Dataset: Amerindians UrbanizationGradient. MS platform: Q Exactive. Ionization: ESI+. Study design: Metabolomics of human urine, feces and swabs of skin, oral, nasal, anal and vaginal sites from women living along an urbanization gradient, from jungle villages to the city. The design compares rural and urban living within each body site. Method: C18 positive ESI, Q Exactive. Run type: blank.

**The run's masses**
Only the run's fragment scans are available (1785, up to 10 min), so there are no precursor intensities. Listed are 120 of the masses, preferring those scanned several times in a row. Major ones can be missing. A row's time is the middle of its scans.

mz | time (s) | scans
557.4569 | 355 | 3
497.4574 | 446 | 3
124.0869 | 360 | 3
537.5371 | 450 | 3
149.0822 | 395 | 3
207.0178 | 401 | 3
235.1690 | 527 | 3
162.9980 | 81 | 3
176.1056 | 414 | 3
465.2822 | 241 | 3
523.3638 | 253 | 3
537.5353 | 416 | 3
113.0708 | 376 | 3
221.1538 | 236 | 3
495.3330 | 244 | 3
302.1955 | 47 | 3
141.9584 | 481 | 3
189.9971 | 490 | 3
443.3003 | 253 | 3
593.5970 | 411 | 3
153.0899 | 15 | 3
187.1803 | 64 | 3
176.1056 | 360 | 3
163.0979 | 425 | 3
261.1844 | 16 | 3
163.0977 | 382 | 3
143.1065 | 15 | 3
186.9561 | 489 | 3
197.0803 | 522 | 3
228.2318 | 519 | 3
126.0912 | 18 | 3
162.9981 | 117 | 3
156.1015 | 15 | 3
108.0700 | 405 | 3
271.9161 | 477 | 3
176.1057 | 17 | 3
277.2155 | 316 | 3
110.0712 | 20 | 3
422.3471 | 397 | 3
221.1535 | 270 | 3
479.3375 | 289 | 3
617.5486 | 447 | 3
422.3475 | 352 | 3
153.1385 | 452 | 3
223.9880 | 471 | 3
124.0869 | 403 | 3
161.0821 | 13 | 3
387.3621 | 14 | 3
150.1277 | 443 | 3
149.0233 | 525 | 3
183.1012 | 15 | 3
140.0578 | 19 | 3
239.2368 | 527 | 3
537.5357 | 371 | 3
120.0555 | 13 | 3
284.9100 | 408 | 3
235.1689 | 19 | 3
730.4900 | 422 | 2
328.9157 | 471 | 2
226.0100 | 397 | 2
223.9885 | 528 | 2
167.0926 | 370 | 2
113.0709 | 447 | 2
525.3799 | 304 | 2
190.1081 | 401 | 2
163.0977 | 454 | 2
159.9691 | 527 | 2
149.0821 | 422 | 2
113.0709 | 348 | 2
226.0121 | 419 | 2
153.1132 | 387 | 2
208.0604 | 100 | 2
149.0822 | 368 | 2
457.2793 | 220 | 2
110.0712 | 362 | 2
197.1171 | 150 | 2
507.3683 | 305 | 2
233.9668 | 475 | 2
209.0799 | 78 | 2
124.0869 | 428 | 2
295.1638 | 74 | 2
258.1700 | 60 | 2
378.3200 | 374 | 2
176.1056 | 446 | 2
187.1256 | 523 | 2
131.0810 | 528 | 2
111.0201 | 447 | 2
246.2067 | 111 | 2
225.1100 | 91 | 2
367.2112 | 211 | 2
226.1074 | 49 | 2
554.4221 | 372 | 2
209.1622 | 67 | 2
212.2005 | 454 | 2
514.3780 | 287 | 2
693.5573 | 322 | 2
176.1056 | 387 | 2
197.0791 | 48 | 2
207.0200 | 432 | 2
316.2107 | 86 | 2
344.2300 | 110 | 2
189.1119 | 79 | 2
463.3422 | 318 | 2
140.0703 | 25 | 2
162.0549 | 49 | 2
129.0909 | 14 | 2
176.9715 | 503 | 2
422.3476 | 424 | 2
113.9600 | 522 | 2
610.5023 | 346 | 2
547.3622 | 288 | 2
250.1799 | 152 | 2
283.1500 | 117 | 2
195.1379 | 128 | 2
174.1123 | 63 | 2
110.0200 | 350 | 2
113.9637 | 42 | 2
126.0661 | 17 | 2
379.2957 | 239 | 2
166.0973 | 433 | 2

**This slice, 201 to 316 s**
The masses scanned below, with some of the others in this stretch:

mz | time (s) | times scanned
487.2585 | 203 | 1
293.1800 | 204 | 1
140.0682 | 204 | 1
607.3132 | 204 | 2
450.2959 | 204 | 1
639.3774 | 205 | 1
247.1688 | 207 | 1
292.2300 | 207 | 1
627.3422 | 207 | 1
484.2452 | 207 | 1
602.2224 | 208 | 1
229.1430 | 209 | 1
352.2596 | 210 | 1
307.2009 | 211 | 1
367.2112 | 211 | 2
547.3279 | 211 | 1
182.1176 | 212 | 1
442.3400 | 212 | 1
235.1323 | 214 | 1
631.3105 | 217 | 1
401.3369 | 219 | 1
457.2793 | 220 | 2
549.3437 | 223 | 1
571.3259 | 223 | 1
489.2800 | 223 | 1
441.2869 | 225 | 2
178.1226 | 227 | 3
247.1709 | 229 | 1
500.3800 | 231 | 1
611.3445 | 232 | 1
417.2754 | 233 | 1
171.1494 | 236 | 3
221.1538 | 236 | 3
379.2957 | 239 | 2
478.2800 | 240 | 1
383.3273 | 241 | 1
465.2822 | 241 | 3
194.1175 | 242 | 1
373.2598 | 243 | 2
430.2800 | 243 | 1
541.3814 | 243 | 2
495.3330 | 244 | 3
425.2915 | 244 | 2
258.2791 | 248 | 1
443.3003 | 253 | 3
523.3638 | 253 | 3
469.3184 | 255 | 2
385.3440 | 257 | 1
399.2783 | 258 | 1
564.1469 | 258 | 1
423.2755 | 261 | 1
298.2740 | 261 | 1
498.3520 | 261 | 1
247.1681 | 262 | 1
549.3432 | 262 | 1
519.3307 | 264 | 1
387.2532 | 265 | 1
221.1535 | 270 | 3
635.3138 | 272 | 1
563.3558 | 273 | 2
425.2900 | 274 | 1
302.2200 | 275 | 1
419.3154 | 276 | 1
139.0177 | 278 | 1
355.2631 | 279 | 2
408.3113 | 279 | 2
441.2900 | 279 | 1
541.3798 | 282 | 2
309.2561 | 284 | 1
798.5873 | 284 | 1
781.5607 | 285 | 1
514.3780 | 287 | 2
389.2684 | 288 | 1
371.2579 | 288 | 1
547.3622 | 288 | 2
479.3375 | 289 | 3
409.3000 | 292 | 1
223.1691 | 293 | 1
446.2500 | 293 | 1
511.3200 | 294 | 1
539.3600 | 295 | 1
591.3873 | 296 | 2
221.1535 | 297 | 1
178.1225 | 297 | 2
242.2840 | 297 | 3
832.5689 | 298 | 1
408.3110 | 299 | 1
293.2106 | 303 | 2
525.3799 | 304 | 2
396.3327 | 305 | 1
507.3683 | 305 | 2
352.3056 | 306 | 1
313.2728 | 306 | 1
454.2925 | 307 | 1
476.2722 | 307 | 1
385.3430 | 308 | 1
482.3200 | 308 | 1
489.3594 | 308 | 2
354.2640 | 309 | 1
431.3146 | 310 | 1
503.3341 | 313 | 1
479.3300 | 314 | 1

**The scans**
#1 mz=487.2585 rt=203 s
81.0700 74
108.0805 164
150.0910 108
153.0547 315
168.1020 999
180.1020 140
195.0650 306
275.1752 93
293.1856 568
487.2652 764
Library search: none. Candidate ion formulas, none certain: C30H35N2O4+ 0.28. Fragments with one fitting formula: 108.0805 C7H10N+, 81.0700 C6H9+.

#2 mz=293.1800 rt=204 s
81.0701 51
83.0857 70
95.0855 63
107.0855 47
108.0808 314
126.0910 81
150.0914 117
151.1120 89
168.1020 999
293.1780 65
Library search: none. No formula scored well. Fragments with one fitting formula: 108.0808 C7H10N+, 83.0857 C6H11+, 81.0701 C6H9+.

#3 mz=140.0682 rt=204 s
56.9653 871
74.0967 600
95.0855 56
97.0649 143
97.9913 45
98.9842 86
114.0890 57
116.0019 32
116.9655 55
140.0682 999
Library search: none. No formula scored well.

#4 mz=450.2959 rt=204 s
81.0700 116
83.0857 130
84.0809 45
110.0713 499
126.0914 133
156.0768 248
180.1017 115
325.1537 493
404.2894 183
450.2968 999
Ion formula probably C24H40N3O5+. Class: Carboxylic acids and derivatives.
Peak assignments: 81.0700 C6H9+; 83.0857 C6H11+; 84.0809 C5H10N+; 110.0713 C5H8N3+; 126.0914 C7H12NO+; 156.0768 C6H10N3O2+; 180.1017 C10H14NO2+; 404.2894 C23H38N3O3+; 450.2968 precursor

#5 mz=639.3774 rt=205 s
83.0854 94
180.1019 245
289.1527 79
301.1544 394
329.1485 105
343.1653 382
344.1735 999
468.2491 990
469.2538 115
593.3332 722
Ion formula probably C35H51N4O7+. Class: Tetrapyrroles and derivatives.
Peak assignments: 83.0854 C6H11+; 180.1019 C10H14NO2+; 301.1544 C17H21N2O3+; 329.1485 C18H21N2O4+; 343.1653 C19H23N2O4+; 344.1735 C19H24N2O4+•; 468.2491 C26H34N3O5+; 593.3332 C33H45N4O6+

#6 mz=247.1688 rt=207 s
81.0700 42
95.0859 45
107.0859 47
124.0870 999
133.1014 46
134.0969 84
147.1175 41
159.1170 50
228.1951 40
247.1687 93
Ion formula C16H23O2+; adduct and structure open. A better scan would help confirm this.

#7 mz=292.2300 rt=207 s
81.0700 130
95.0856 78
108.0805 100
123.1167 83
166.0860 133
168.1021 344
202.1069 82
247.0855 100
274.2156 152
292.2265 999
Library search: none. No formula scored well. Fragments with one fitting formula: 81.0700 C6H9+.

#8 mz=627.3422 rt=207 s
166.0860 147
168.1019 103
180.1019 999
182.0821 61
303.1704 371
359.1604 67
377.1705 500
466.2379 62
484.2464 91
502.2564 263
C33H47N4O8+; most likely C33H46N4O8 as [M+H]+. No structure assigned. Class: Tetrapyrroles and derivatives.
Peak assignments: 166.0860 C9H12NO2+; 168.1019 C9H14NO2+; 180.1019 C10H14NO2+; 182.0821 C9H12NO3+; 303.1704 C17H23N2O3+; 359.1604 C19H23N2O5+; 377.1705 C19H25N2O6+; 466.2379 C31H32NO3+

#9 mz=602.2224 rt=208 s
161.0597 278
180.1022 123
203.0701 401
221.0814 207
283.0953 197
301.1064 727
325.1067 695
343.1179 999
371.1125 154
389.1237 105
C30H36NO12+; most likely C30H32O12 as [M+NH4]+. No structure assigned.
Peak assignments: 161.0597 C10H9O2+; 180.1022 C10H14NO2+; 203.0701 C12H11O3+; 221.0814 C12H13O4+; 283.0953 C17H15O4+; 301.1064 C17H17O5+; 325.1067 C19H17O5+; 343.1179 C19H19O6+; 371.1125 C20H19O7+; 389.1237 C20H21O8+

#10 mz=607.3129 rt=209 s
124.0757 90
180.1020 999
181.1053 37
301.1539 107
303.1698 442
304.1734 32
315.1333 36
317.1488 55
Ion formula probably C33H43N4O7+. Class: Tetrapyrroles and derivatives.
Peak assignments: 124.0757 C7H10NO+; 180.1020 C10H14NO2+; 301.1539 C17H21N2O3+; 303.1698 C17H23N2O3+; 317.1488 C17H21N2O4+

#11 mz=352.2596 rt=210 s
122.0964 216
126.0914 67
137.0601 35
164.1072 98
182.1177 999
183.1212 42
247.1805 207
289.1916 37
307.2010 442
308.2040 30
Ion formula probably C19H34N3O3+.
Peak assignments: 122.0964 C8H12N+; 126.0914 C7H12NO+; 164.1072 C10H14NO+; 182.1177 C10H16NO2+; 247.1805 C15H23N2O+; 307.2010 C17H27N2O3+

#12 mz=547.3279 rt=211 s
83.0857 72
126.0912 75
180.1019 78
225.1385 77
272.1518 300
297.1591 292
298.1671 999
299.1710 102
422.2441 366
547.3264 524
Ion formula probably C32H43N4O4+. A better scan would help confirm this.
Peak assignments: 83.0857 C6H11+; 126.0912 C7H12NO+; 180.1019 C10H14NO2+; 225.1385 C15H17N2+; 272.1518 C16H20N2O2+•; 297.1591 C18H21N2O2+; 298.1671 C18H22N2O2+•; 422.2441 C25H32N3O3+; 547.3264 precursor

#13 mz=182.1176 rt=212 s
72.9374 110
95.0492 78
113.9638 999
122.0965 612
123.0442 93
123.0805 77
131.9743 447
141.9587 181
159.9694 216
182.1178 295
C10H16NO2+; most likely C10H15NO2 as [M+H]+. No structure assigned. Much of the strong signal is not assigned to this ion.

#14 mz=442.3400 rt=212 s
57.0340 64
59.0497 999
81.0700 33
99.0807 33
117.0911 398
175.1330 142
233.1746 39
[M+NH4]+ of C21H44O8, probably PPG (7), CC(O)COC(C)COC(C)COC(C)COC(C)COC(C)COC(C)CO. Class: Organooxygen compounds.
Peak assignments: 57.0340 C3H5O+; 59.0497 C3H7O+; 117.0911 C6H13O2+; 175.1330 C9H19O3+
Chance of each structure for C21H44O8 [M+NH4]+: 0.86 PPG (7), CC(O)COC(C)COC(C)COC(C)COC(C)COC(C)COC(C)CO; 0.03 CC(O)COCC(C)OCC(C)OCC(C)OCC(C)OCC(C)OCC(C)O; 0.11 other

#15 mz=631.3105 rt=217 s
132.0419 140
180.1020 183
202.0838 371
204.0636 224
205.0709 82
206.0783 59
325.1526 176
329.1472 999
Ion formula probably C33H44N4NaO7+.
Peak assignments: 132.0419 C6H7NNaO+; 180.1020 C10H14NO2+; 202.0838 C10H13NNaO2+; 204.0636 C9H11NNaO3+
Chance of each structure for C33H44N4O7 [M+Na]+: 0.25 CCC1=C(C)C(Cc2[nH]c(Cc3[nH]c(CC4NC(=O)C(C)=C4CCO)c(C)c3CCC(=O)O)c(CCC(=O)O)c2C)NC1=O; 0.75 other

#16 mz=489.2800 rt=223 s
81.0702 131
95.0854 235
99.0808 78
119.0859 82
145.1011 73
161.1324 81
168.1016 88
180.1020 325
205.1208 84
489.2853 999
Ion formula probably C26H42NaO7+. Another ion of the same compound would help confirm this.
Peak assignments: 81.0702 C6H9+; 95.0854 C7H11+; 99.0808 C6H11O+; 119.0859 C9H11+; 145.1011 C11H13+; 161.1324 C12H17+; 205.1208 C11H18NaO2+; 489.2853 precursor

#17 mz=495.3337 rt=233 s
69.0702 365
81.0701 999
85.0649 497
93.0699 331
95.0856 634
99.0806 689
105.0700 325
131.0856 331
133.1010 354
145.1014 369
Ion formula C28H47O7+; adduct and structure open.
Peak assignments: 69.0702 C5H9+; 81.0701 C6H9+; 85.0649 C5H9O+; 93.0699 C7H9+; 95.0856 C7H11+; 99.0806 C6H11O+; 105.0700 C8H9+; 131.0856 C10H11+; 133.1010 C10H13+; 145.1014 C11H13+
Chance of each structure for C28H46O7 [M+H]+: 0.10 Pladienolide A, CCC(O)C(C)C1OC1CC(C)C=CC=C(C)C1OC(=O)CC(O)CCC(C)(O)C(O)C=CC1C; 0.07 CCC(O)C(C)C1OC1CC(C)C=CC=CC1OC(=O)C(C)C(O)CCC(C)(O)C(O)C=CC1C; 0.04 CCC(O)C(C)C1OC1CC(C)(O)C=CC=C(C)C1OC(=O)CC(O)CCC(C)(O)CC=CC1C; 0.03 CCC(O)C(C)C1OC1CC(C)C=CC=C(C)C1OC(=O)CC(O)CCC(C)(O)CCC(=O)C1C; 0.76 other

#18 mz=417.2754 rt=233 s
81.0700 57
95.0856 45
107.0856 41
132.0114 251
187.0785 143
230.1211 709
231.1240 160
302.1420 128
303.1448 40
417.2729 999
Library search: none. No formula scored well. Fragments with one fitting formula: 107.0856 C8H11+, 95.0856 C7H11+, 81.0700 C6H9+.

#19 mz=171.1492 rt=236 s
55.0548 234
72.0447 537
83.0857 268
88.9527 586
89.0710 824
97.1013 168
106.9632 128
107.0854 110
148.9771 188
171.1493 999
Ion formula C9H19N2O+; adduct and structure open.
Peak assignments: 55.0548 C4H7+; 72.0447 C3H6NO+; 83.0857 C6H11+; 89.0710 C3H9N2O+; 97.1013 C7H13+; 107.0854 C8H11+; 171.1493 precursor
Chance of each structure for C9H18N2O [M+H]+: 0.36 3-Cyclohexyl-1,1-dimethylurea, CN(C)C(=O)NC1CCCCC1; 0.64 other

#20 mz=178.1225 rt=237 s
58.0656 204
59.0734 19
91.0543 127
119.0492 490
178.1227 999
Ion formula C11H16NO+; adduct and structure open. Class: Benzene and substituted derivatives.
Peak assignments: 58.0656 C3H8N+; 91.0543 C7H7+; 119.0492 C8H7O+; 178.1227 precursor
Chance of each structure for C11H16NO [M]+: 0.31 (3-formylphenyl)methyl-trimethylazanium, C[N+](C)(C)Cc1cccc(C=O)c1; 0.27 (2-formylphenyl)methyl-trimethylazanium, C[N+](C)(C)Cc1ccccc1C=O; 0.16 trimethyl(phenacyl)azanium, C[N+](C)(C)CC(=O)c1ccccc1; 0.04 (4-formylphenyl)methyl-trimethylazanium, C[N+](C)(C)Cc1ccc(C=O)cc1; 0.22 other

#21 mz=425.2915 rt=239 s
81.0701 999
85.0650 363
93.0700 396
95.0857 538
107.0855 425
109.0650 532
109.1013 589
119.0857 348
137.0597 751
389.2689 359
Ion formula probably C24H41O6+. Another ion of the same compound would help confirm this.
Peak assignments: 81.0701 C6H9+; 85.0650 C5H9O+; 93.0700 C7H9+; 95.0857 C7H11+; 107.0855 C8H11+; 109.0650 C7H9O+; 109.1013 C8H13+; 119.0857 C9H11+; 137.0597 C8H9O2+; 389.2689 C24H37O4+

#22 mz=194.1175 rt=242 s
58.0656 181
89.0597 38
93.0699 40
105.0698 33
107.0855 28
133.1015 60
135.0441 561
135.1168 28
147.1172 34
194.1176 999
Ion formula C11H16NO2+; adduct and structure open.
Peak assignments: 58.0656 C3H8N+; 93.0699 C7H9+; 105.0698 C8H9+; 107.0855 C8H11+; 133.1015 C10H13+; 135.0441 C8H7O2+; 135.1168 C10H15+; 194.1176 precursor

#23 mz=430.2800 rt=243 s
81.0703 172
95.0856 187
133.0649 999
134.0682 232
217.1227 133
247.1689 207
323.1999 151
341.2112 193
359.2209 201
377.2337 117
C22H40NO7+; most likely C22H36O7 as [M+NH4]+. No structure assigned.
Peak assignments: 81.0703 C6H9+; 95.0856 C7H11+; 133.0649 C9H9O+; 217.1227 C14H17O2+; 341.2112 C22H29O3+; 359.2209 C22H31O4+; 377.2337 C22H33O5+

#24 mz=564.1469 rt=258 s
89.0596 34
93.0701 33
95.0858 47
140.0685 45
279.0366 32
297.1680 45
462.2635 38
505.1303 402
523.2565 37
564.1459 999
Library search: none. No formula scored well. Fragments with one fitting formula: 95.0858 C7H11+, 93.0701 C7H9+, 89.0596 C4H9O2+.

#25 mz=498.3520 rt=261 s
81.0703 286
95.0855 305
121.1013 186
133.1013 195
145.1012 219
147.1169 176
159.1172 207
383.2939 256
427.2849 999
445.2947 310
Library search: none. No formula scored well. Fragments with one fitting formula: 159.1172 C12H15+, 147.1169 C11H15+, 145.1012 C11H13+, 133.1013 C10H13+, 121.1013 C9H13+, 95.0855 C7H11+, 81.0703 C6H9+.

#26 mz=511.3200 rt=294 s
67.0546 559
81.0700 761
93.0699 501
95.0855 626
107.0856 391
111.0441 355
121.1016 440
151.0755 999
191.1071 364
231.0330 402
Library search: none. Candidate ion formulas, none certain: C35H43O3+ 0.35. Fragments with one fitting formula: 121.1016 C9H13+, 107.0856 C8H11+, 95.0855 C7H11+, 93.0699 C7H9+, 81.0700 C6H9+, 67.0546 C5H7+.

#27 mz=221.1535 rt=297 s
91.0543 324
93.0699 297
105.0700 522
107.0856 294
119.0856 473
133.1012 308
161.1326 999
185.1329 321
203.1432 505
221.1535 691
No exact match. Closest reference: Walleminone, C=C1CC(O)C(O)C(C)C(=O)CC2C1CC2(C)C ([M+H-H2O]+ 235.1693), shifted by -14.0157 (-CH2). Ion formula C14H21O2+. The link is tentative.
Peak assignments: 91.0543 C7H7+; 93.0699 C7H9+; 105.0700 C8H9+; 107.0856 C8H11+; 119.0856 C9H11+; 133.1012 C10H13+; 161.1326 C12H17+; 185.1329 C14H17+; 203.1432 C14H19O+; 221.1535 precursor

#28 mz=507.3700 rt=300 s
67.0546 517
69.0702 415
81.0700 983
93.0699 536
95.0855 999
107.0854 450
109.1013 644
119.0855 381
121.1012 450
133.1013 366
Ion formula C30H51O6+; adduct and structure open.
Peak assignments: 67.0546 C5H7+; 69.0702 C5H9+; 81.0700 C6H9+; 93.0699 C7H9+; 95.0855 C7H11+; 107.0854 C8H11+; 109.1013 C8H13+; 119.0855 C9H11+; 121.1012 C9H13+; 133.1013 C10H13+

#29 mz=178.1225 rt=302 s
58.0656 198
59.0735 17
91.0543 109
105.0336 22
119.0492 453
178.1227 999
Ion formula C11H16NO+; adduct and structure open. Class: Benzene and substituted derivatives.
Peak assignments: 58.0656 C3H8N+; 91.0543 C7H7+; 105.0336 C7H5O+; 119.0492 C8H7O+; 178.1227 precursor
Chance of each structure for C11H16NO [M]+: 0.31 (3-formylphenyl)methyl-trimethylazanium, C[N+](C)(C)Cc1cccc(C=O)c1; 0.27 (2-formylphenyl)methyl-trimethylazanium, C[N+](C)(C)Cc1ccccc1C=O; 0.16 trimethyl(phenacyl)azanium, C[N+](C)(C)CC(=O)c1ccccc1; 0.04 (4-formylphenyl)methyl-trimethylazanium, C[N+](C)(C)Cc1ccc(C=O)cc1; 0.22 other

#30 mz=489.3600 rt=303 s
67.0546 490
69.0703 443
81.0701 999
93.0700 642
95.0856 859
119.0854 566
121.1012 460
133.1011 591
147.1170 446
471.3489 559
Ion formula C30H49O5+; adduct and structure open.
Peak assignments: 67.0546 C5H7+; 69.0703 C5H9+; 81.0701 C6H9+; 93.0700 C7H9+; 95.0856 C7H11+; 119.0854 C9H11+; 121.1012 C9H13+; 133.1011 C10H13+; 147.1170 C11H15+; 471.3489 C30H47O4+

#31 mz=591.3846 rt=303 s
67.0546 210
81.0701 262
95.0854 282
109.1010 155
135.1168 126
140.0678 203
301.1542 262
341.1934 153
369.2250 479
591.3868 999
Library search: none. Candidate ion formulas, none certain: C29H55N2O10+ 0.16. Fragments with one fitting formula: 135.1168 C10H15+, 109.1010 C8H13+, 95.0854 C7H11+, 81.0701 C6H9+, 67.0546 C5H7+.

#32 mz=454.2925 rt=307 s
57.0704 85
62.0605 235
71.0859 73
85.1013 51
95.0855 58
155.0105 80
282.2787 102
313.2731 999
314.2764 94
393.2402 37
[M+H]+ of LPE 16:0, C21H44NO7P (rule-based lipid annotation). Branching and the place of the chain on the backbone are not determined.
Peak assignments: 57.0704 C4H9+; 62.0605 C2H8NO+; 71.0859 C5H11+; 85.1013 C6H13+; 95.0855 C7H11+; 155.0105 C3H8O5P+; 282.2787 C18H36NO+; 313.2731 C19H37O3+

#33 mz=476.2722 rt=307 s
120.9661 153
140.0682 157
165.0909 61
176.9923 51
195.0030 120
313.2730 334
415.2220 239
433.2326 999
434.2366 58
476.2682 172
Appears at about the same time as scan 32, and the two masses fit one molecule, C21H44NO7P, as [M+H]+ there and [M+Na]+ here. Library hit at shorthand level: LPE 16:0 | C21H44NO7P | [M+Na]+. Compound class: lysophosphatidylethanolamine.
Peak assignments: 176.9923 C3H7NaO5P+; 195.0030 C3H9NaO6P+; 313.2730 C19H37O3+; 415.2220 C19H37NaO6P+; 433.2326 C19H39NaO7P+

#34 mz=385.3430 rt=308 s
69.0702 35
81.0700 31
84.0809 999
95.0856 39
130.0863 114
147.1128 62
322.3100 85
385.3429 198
C22H45N2O3+; most likely C22H44N2O3 as [M+H]+. No structure assigned. Class: Carboxylic acids and derivatives.
Peak assignments: 84.0809 C5H10N+; 130.0863 C6H12NO2+; 147.1128 C6H15N2O2+; 322.3100 C21H40NO+; 385.3429 precursor
Chance of each structure for C22H44N2O3 [M+H]+: 0.18 2-amino-6-(hexadecanoylamino)hexanoic acid, CCCCCCCCCCCCCCCC(=O)NCCCCC(N)C(=O)O; 0.12 Lys-C16:0, CCCCCCCCCCCCCCCC(=O)NC(CCCCN)C(=O)O; 0.70 other

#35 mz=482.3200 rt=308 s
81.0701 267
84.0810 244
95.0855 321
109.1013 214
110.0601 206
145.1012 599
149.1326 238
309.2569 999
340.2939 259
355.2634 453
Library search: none. No formula scored well. Fragments with one fitting formula: 149.1326 C11H17+, 145.1012 C11H13+, 109.1013 C8H13+, 95.0855 C7H11+, 84.0810 C5H10N+, 81.0701 C6H9+. Commonly read as 84.0810 (lysine or pipecolate immonium), though other structures fit.

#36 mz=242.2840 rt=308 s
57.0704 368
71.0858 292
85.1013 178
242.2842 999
Ion formula C16H36N+; adduct and structure open.
Peak assignments: 57.0704 C4H9+; 71.0858 C5H11+; 85.1013 C6H13+; 242.2842 precursor

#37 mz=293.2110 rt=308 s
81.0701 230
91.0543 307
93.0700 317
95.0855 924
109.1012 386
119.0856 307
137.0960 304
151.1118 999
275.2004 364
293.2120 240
Ion formula C18H29O3+; adduct and structure open. Class: Fatty Acyls.
Peak assignments: 81.0701 C6H9+; 91.0543 C7H7+; 93.0700 C7H9+; 95.0855 C7H11+; 109.1012 C8H13+; 119.0856 C9H11+; 137.0960 C9H13O+; 151.1118 C10H15O+; 275.2004 C18H27O2+; 293.2120 precursor

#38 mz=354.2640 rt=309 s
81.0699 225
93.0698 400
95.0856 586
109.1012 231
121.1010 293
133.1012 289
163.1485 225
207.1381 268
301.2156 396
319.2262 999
C20H36NO4+; most likely C20H32O4 as [M+NH4]+. No structure assigned.
Peak assignments: 81.0699 C6H9+; 93.0698 C7H9+; 95.0856 C7H11+; 109.1012 C8H13+; 121.1010 C9H13+; 133.1012 C10H13+; 163.1485 C12H19+; 207.1381 C13H19O2+; 301.2156 C20H29O2+; 319.2262 C20H31O3+

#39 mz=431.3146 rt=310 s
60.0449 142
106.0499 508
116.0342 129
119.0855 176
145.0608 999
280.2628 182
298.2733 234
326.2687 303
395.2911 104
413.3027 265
C22H43N2O6+; most likely C22H42N2O6 as [M+H]+. No structure assigned. Class: Carboxylic acids and derivatives.
Peak assignments: 60.0449 C2H6NO+; 106.0499 C3H8NO3+; 116.0342 C4H6NO3+; 119.0855 C9H11+; 145.0608 C5H9N2O3+; 280.2628 C18H34NO+; 298.2733 C18H36NO2+; 326.2687 C19H36NO3+; 395.2911 C22H39N2O4+; 413.3027 C22H41N2O5+

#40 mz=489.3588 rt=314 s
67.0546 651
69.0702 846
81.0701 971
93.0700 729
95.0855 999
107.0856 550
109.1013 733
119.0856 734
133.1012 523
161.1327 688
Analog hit: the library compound | CC(C(O)C=CC(C)(C)O)C1CCC2(C)C3C(=O)C=C4C(CCC(O)C4(C)C)C3(C)CCC12C | [M+H]+ | delta +15.9949 | +O. That gives C30H48O5 ([M+H]+). Suggests an extra oxygen (hydroxylated or oxidized form). Treat the relationship as a lead only.
Peak assignments: 67.0546 C5H7+; 69.0702 C5H9+; 81.0701 C6H9+; 93.0700 C7H9+; 95.0855 C7H11+; 107.0856 C8H11+; 109.1013 C8H13+; 119.0856 C9H11+; 133.1012 C10H13+; 161.1327 C12H17+

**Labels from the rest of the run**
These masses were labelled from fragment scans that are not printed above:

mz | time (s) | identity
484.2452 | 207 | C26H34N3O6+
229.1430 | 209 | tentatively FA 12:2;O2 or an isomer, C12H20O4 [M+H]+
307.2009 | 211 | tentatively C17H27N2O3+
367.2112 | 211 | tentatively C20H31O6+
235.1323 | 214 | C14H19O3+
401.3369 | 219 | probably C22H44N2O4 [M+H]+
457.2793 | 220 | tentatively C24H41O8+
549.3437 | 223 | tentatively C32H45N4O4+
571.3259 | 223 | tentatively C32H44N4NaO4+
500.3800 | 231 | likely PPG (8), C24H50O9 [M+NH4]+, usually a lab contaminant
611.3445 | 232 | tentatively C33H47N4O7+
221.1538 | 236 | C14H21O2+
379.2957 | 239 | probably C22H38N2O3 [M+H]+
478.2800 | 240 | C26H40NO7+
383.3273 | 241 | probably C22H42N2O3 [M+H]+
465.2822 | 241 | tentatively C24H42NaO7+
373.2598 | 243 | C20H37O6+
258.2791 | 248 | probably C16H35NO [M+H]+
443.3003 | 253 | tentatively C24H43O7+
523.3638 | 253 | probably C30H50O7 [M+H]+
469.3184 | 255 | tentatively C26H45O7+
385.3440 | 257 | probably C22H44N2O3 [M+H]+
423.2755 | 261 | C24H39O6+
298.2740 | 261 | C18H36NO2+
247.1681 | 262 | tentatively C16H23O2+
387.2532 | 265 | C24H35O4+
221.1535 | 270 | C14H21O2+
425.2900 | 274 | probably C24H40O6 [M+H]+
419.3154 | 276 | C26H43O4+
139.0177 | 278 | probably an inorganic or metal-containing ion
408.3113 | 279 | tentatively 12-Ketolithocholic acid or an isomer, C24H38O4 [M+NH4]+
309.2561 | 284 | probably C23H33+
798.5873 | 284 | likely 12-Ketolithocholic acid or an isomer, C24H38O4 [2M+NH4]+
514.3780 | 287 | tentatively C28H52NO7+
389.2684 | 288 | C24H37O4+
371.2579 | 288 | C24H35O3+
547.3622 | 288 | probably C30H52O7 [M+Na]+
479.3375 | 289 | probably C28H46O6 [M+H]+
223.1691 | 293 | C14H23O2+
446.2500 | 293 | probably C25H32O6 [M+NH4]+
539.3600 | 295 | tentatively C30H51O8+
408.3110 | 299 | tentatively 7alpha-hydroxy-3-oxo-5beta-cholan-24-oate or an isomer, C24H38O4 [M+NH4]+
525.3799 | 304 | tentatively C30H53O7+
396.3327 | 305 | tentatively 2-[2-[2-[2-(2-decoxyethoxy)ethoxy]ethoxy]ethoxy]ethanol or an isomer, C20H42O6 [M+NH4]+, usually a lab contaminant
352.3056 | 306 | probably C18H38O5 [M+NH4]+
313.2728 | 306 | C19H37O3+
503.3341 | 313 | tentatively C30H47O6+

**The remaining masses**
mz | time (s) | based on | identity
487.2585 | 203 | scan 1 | unknown
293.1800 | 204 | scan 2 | unknown
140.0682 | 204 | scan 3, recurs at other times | unknown (perhaps background, or a peak's tail)
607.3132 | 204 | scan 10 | tentatively C33H43N4O7+
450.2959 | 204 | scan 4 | tentatively C24H40N3O5+
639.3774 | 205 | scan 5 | tentatively C35H51N4O7+
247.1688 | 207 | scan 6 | probably C16H23O2+
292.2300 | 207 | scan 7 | unknown
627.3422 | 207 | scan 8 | probably C33H46N4O8 [M+H]+
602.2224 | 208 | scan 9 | probably C30H32O12 [M+NH4]+
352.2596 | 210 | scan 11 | tentatively C19H34N3O3+
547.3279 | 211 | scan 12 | tentatively C32H43N4O4+
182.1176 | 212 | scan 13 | probably C10H15NO2 [M+H]+ (the spectrum may be mixed)
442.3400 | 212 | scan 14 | likely PPG (7), C21H44O8 [M+NH4]+, usually a lab contaminant
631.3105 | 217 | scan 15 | tentatively C33H44N4NaO7+
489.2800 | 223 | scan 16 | tentatively C26H42NaO7+
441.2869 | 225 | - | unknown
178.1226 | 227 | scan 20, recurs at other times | C11H16NO+ (perhaps background, or a peak's tail)
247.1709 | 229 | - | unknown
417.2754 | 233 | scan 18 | unknown
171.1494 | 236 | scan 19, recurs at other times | C9H19N2O+ (perhaps background, or a peak's tail)
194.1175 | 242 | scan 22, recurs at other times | C11H16NO2+ (perhaps background, or a peak's tail)
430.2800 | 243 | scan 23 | probably C22H36O7 [M+NH4]+
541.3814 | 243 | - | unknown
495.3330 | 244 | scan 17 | C28H47O7+
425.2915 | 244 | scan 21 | tentatively C24H41O6+
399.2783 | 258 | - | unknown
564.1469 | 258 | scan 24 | unknown
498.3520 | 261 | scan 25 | unknown
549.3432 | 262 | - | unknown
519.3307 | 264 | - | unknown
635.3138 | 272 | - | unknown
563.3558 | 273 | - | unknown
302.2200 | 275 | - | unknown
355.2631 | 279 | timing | probably [M+H-2H2O]+ of the molecule that gives 408.3113 (tentatively 12-Ketolithocholic acid or an isomer)
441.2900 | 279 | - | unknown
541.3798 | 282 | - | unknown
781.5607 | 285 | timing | probably [2M+H]+ of the molecule that gives 798.5873 (likely 12-Ketolithocholic acid or an isomer)
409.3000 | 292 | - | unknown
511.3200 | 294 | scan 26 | unknown
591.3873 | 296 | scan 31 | unknown
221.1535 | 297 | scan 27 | C14H21O2+
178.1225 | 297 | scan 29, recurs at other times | C11H16NO+ (perhaps background, or a peak's tail)
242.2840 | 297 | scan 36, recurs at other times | C16H36N+ (perhaps background, or a peak's tail)
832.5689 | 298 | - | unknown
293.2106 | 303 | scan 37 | C18H29O3+
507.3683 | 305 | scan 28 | C30H51O6+
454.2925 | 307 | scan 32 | LPE 16:0, C21H44NO7P [M+H]+
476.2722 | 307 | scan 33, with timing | probably [M+Na]+ of the molecule that gives 454.2925 (LPE 16:0)
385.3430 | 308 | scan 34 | probably C22H44N2O3 [M+H]+
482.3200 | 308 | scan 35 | unknown
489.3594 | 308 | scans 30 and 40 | probably C30H48O5 [M+H]+
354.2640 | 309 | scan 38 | probably C20H32O4 [M+NH4]+
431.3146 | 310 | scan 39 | probably C22H42N2O6 [M+H]+
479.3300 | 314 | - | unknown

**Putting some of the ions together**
- At 279 s, 2 masses probably come from one molecule, tentatively 12-Ketolithocholic acid or an isomer (C24H38O4): 408.3113 [M+NH4]+ and 355.2631 [M+H-2H2O]+.
- At 284 s, 2 masses probably come from one molecule, likely 12-Ketolithocholic acid or an isomer (C24H38O4): 798.5873 [2M+NH4]+ and 781.5607 [2M+H]+.
- At 307 s, 2 masses probably come from one molecule, LPE 16:0 (C21H44NO7P): 454.2925 [M+H]+ and 476.2722 [M+Na]+.